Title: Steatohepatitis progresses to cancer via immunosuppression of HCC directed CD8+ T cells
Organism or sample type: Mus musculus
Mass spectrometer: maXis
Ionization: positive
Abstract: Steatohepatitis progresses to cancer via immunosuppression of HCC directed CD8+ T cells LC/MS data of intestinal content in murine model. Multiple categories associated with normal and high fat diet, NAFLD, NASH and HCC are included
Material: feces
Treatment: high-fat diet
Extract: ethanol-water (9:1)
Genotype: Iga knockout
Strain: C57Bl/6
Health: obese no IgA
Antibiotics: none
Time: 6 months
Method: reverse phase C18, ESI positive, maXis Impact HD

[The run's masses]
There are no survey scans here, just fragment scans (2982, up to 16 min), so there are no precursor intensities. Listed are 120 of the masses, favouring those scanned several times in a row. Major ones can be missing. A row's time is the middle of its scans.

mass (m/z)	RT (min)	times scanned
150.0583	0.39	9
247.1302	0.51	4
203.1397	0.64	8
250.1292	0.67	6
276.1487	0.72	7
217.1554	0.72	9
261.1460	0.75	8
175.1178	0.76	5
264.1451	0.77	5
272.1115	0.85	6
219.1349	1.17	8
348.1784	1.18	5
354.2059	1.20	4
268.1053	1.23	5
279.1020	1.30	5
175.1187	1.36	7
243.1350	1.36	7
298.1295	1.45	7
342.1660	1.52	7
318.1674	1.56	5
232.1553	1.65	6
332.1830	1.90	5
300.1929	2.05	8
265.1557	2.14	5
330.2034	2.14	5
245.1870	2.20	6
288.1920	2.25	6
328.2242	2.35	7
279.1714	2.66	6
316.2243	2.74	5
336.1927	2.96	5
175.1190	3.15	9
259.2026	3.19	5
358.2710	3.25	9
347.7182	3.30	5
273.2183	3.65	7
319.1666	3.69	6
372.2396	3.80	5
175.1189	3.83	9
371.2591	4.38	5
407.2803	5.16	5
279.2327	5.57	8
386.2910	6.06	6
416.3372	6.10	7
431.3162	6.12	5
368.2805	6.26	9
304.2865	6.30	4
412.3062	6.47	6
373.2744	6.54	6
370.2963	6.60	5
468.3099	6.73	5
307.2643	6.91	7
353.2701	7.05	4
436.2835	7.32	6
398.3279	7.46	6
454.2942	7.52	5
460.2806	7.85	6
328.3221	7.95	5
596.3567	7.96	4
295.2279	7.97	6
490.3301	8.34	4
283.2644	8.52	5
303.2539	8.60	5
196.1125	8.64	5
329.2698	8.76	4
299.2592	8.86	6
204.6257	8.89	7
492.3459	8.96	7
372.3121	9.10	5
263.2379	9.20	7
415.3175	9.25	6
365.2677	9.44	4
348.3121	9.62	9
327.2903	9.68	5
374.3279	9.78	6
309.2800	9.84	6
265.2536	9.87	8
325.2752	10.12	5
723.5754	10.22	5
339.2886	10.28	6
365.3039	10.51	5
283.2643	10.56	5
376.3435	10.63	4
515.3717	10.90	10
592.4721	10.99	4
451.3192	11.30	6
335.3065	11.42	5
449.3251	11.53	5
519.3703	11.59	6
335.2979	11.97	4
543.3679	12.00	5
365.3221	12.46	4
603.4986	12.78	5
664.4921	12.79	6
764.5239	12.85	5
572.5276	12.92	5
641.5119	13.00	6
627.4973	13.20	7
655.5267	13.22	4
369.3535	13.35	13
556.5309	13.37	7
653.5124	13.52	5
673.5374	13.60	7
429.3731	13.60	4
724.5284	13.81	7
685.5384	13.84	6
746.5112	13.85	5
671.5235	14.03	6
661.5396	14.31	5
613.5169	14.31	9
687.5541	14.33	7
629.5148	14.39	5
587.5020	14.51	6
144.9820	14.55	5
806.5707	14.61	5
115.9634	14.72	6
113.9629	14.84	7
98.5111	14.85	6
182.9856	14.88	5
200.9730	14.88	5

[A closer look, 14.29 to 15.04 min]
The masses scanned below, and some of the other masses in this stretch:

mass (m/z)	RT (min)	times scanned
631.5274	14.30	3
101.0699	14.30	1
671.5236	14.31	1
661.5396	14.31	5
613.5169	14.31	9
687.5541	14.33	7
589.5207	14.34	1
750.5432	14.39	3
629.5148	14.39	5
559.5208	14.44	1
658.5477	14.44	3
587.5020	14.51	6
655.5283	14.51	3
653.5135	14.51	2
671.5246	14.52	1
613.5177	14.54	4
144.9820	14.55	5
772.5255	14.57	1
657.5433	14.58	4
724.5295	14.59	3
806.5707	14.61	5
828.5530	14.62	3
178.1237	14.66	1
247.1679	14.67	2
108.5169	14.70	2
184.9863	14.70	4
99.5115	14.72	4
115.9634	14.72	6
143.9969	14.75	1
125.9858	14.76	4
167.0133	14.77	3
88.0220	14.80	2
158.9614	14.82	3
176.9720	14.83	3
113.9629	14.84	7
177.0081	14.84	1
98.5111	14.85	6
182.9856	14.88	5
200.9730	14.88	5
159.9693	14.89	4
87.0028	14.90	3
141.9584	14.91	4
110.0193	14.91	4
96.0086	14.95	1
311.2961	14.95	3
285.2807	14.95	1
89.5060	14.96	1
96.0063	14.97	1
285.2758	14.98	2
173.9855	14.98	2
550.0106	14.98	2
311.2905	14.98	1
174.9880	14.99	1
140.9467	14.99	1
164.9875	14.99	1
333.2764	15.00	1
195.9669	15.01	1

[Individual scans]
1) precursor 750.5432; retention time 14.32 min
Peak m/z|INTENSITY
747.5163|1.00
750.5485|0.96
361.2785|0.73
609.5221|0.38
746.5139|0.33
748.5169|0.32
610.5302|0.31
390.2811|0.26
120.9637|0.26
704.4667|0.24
Precursor loses C2H8NO4P to 609.5221.

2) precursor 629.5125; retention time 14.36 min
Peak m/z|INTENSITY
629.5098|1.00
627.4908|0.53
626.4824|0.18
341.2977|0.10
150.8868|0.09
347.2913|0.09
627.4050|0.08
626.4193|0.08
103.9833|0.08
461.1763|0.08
Tentative formulas, best first: C35H69N2O7+ 0.08.

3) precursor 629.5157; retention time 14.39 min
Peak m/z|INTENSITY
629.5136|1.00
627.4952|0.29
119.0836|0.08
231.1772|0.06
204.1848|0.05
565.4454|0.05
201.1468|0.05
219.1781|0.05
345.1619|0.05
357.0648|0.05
Tentative composition C40H69O5+.

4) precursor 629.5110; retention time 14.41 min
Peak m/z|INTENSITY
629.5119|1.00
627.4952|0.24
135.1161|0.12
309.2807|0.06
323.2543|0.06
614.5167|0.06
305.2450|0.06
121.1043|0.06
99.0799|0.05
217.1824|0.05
Low-mass fragments fit 135.1161 C10H15+.

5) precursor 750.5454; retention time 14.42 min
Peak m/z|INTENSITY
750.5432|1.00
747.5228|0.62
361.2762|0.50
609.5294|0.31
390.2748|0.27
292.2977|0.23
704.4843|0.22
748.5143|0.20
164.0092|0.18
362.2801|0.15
The ion is C43H77NO7P+.

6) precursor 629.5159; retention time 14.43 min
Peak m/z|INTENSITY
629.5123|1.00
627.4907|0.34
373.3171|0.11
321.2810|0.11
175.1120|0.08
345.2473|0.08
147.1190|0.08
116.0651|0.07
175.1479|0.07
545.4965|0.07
Not annotated.

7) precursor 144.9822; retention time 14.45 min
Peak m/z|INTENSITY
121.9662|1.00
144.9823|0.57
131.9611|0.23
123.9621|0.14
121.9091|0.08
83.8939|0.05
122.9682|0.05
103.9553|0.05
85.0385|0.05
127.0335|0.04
Reads as inorganic or metal-containing ion. Estimated probability 0.80.

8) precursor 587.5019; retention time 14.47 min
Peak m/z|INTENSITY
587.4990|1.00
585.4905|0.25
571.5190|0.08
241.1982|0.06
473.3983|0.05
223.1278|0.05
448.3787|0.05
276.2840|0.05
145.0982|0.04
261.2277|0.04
Tentative composition C38H67O4+. This scan alone may not settle the call.

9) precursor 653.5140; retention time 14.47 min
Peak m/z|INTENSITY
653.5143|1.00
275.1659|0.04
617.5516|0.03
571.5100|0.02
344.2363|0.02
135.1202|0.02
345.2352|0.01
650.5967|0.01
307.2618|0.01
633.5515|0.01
Tentative composition C40H70NaO5+. This ion alone may not settle the call.

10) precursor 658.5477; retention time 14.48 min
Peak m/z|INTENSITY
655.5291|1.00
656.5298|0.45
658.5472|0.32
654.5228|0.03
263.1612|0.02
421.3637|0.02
Tentative composition C40H74NaO5+. What was isolated is the M+1 isotope of that ion.

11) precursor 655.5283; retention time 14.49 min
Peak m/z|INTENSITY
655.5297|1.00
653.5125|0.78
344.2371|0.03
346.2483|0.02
Tentative composition C40H72NaO5+.

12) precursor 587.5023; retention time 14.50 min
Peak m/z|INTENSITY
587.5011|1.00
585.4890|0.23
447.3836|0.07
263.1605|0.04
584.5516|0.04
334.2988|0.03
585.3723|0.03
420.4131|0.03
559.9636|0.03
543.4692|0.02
Tentative composition C38H67O4+. This scan alone may not settle the call.

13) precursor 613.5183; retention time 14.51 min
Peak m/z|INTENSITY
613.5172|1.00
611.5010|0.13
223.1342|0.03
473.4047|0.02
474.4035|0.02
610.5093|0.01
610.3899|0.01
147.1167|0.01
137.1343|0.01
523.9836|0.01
Tentative composition C40H69O4+. This scan alone may not settle the call.

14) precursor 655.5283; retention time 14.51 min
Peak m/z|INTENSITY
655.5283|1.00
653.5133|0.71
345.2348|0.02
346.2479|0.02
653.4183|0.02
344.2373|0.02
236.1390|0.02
Tentative composition C40H72NaO5+. This scan alone may not settle the call.

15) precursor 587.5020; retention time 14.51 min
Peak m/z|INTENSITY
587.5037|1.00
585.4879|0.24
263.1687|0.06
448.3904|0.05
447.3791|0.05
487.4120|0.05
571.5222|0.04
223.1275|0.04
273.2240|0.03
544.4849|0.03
Tentative composition C38H67O4+. This scan alone may not settle the call.

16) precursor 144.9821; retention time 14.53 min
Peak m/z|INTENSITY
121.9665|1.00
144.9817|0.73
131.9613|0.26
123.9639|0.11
Reads as inorganic or metal-containing ion. Estimated probability 0.80.

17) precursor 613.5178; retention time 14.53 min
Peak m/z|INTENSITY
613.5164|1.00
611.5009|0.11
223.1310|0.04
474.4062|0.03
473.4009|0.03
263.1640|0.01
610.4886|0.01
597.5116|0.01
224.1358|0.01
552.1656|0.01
Tentative composition C40H69O4+. This scan alone may not settle the call.

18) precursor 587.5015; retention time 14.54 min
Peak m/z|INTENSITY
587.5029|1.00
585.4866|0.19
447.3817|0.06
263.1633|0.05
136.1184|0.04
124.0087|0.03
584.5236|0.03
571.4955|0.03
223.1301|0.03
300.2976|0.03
Tentative composition C38H67O4+. This scan alone may not settle the call.

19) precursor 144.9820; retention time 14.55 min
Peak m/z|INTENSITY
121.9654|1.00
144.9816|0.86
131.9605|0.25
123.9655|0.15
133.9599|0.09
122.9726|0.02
Reads as inorganic or metal-containing ion. Estimated probability 0.80.

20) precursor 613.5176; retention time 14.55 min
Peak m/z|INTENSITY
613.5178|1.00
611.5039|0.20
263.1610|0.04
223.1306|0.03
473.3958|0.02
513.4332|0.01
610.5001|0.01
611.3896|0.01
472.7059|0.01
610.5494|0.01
Tentative composition C40H69O4+. This scan alone may not settle the call.

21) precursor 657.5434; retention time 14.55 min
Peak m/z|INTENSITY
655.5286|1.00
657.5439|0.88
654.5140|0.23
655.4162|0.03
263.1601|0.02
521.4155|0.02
Tentative composition C40H74NaO5+. This scan alone may not settle the call.

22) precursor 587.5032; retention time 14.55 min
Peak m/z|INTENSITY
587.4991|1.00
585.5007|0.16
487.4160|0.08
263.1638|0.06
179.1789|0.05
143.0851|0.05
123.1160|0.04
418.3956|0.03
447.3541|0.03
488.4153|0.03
Tentative composition C38H67O4+. This scan alone may not settle the call.

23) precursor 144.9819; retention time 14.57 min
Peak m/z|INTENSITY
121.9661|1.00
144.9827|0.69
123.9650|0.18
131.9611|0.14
Reads as inorganic or metal-containing ion. Estimated probability 0.80.

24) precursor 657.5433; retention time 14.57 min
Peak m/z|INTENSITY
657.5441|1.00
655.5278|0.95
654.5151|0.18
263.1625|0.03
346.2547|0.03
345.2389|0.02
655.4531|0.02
Tentative composition C40H74NaO5+. This scan alone may not settle the call.

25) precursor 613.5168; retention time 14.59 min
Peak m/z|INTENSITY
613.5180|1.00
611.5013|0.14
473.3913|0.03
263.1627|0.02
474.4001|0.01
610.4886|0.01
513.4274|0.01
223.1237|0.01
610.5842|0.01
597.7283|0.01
Tentative composition C40H69O4+. This scan alone may not settle the call.

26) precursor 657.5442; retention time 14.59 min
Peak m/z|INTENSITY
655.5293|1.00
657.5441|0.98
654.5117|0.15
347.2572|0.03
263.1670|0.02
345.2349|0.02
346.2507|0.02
The ion is C40H74NaO5+.

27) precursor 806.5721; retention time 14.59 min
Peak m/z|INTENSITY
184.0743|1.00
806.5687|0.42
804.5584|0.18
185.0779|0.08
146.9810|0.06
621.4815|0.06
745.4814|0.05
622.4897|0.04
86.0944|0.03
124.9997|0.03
Likely formula C46H80NO8P ([M+H]+, ion C46H81NO8P+). This scan alone may not settle the call. Estimated probability 0.88.
Peak formulas, by exact mass: 184.0743 C5H15NO4P+ | 621.4815 C34H70O7P+ | 806.5687 precursor

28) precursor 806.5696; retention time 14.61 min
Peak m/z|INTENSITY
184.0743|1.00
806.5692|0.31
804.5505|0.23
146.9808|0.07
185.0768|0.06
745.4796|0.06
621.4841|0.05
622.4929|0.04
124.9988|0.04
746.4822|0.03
Likely formula C46H80NO8P ([M+H]+, ion C46H81NO8P+). Estimated probability 0.88. Likely class: Glycerophospholipids. This scan alone may not settle the call.
Peak formulas, by exact mass: 622.4929 C37H69NO4P+ | 806.5692 precursor

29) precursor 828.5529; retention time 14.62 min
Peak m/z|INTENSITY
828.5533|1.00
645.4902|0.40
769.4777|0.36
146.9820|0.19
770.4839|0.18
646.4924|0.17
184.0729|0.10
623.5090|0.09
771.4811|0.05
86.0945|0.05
Comes out with scan 27, and the two masses fit one molecule, C46H80NO8P, as [M+H]+ there and [M+Na]+ here. So this ion is probably C46H80NNaO8P+.
Peak formulas, by exact mass: 146.9820 C2H5NaO4P+ | 645.4902 C43H65O4+ | 769.4777 C43H71NaO8P+ (C3H9N lost) | 770.4839 C43H72NaO8P+• | 828.5533 precursor

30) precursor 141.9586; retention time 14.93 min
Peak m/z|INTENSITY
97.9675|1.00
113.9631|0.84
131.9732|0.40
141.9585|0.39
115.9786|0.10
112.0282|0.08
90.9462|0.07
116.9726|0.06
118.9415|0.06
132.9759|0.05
Reads as inorganic or metal-containing ion. Estimated probability 0.80.

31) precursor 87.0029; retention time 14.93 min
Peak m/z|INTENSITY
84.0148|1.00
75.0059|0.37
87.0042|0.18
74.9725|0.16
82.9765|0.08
Reads as inorganic or metal-containing ion. This scan alone may not settle the call. Estimated probability 0.55.

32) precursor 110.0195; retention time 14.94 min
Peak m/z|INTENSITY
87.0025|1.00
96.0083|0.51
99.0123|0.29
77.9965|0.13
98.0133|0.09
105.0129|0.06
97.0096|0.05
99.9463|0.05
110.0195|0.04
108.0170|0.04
Reads as inorganic or metal-containing ion. Estimated probability 0.81.

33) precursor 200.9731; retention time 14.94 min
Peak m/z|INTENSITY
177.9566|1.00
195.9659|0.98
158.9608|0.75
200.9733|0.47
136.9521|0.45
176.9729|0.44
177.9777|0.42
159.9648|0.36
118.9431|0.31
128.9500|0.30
Reads as inorganic or metal-containing ion. Estimated probability 0.80.

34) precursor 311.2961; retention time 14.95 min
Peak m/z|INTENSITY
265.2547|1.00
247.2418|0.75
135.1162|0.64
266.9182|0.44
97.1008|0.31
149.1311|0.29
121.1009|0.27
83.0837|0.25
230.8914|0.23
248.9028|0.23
The ion is C20H39O2+.

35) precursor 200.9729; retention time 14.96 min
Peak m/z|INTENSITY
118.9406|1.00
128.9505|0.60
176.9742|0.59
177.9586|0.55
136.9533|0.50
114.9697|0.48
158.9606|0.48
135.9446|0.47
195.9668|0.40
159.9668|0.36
Reads as inorganic or metal-containing ion. Estimated probability 0.65.

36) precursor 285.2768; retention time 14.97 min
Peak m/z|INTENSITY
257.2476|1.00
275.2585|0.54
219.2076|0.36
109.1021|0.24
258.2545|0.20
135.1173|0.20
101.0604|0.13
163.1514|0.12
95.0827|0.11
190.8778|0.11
Unknown.

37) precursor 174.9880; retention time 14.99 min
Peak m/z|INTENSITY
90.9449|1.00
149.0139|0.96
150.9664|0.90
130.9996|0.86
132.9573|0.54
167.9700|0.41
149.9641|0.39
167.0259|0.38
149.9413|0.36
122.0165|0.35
Reads as inorganic or metal-containing ion. Estimated probability 0.65.

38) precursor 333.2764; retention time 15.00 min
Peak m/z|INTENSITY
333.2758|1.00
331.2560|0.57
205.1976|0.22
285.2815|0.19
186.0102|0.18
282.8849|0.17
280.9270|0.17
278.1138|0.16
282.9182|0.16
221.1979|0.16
Tentative composition C20H38NaO2+. This ion alone may not settle the call. Much of the strong signal is not assigned to this ion.

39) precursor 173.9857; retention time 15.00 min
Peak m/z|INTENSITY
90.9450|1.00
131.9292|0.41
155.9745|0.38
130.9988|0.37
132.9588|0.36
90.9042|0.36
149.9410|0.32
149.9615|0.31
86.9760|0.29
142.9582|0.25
Reads as inorganic or metal-containing ion. Estimated probability 0.65.

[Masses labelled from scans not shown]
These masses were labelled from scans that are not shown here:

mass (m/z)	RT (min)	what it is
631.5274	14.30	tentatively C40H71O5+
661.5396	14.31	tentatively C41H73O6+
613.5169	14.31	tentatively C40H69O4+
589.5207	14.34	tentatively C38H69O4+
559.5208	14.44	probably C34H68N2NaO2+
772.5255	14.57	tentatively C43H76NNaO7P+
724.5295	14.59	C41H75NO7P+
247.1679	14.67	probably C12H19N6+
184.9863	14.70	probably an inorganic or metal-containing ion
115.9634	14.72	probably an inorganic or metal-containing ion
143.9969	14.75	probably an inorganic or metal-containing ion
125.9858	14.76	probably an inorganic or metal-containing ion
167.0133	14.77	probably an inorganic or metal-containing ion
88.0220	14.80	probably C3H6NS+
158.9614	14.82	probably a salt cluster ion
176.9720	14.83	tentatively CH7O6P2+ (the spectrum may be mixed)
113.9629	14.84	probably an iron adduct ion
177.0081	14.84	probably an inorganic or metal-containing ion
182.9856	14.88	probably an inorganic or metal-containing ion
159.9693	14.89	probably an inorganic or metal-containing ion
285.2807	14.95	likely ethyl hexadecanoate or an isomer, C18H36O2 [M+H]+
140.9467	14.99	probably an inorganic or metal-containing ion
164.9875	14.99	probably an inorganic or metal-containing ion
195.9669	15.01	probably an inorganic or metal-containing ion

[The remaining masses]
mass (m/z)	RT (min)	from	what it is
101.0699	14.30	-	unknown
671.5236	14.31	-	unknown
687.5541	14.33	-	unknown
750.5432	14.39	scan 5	probably C43H77NO7P+
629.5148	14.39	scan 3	tentatively C40H69O5+
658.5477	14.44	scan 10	perhaps an isotope peak of C40H74NaO5+
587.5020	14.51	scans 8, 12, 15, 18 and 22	tentatively C38H67O4+
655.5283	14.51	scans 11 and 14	tentatively C40H72NaO5+
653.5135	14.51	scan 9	tentatively C40H70NaO5+
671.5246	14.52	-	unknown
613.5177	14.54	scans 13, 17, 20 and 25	tentatively C40H69O4+
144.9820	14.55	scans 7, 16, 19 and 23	probably an inorganic or metal-containing ion
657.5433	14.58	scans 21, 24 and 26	tentatively C40H74NaO5+
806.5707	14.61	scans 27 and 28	probably C46H80NO8P [M+H]+
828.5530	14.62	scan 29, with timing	probably [M+Na]+ of the molecule that gives 806.5707 (C46H80NO8P)
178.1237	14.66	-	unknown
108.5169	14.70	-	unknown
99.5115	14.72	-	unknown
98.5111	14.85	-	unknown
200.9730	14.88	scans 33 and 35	probably an inorganic or metal-containing ion
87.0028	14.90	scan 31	probably an inorganic or metal-containing ion
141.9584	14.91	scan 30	probably an inorganic or metal-containing ion
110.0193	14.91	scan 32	probably an inorganic or metal-containing ion
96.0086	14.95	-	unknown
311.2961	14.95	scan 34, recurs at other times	probably C20H39O2+ (perhaps background, or a peak's tail)
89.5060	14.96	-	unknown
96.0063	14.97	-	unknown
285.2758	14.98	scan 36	unknown
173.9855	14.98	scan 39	probably an inorganic or metal-containing ion
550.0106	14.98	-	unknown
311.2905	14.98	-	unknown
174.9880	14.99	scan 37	probably an inorganic or metal-containing ion
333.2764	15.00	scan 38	tentatively C20H38NaO2+ (the spectrum may be mixed)

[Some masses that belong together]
- At 14.61 min, 2 masses probably come from one molecule, C46H80NO8P: 806.5707 [M+H]+ and 828.5530 [M+Na]+.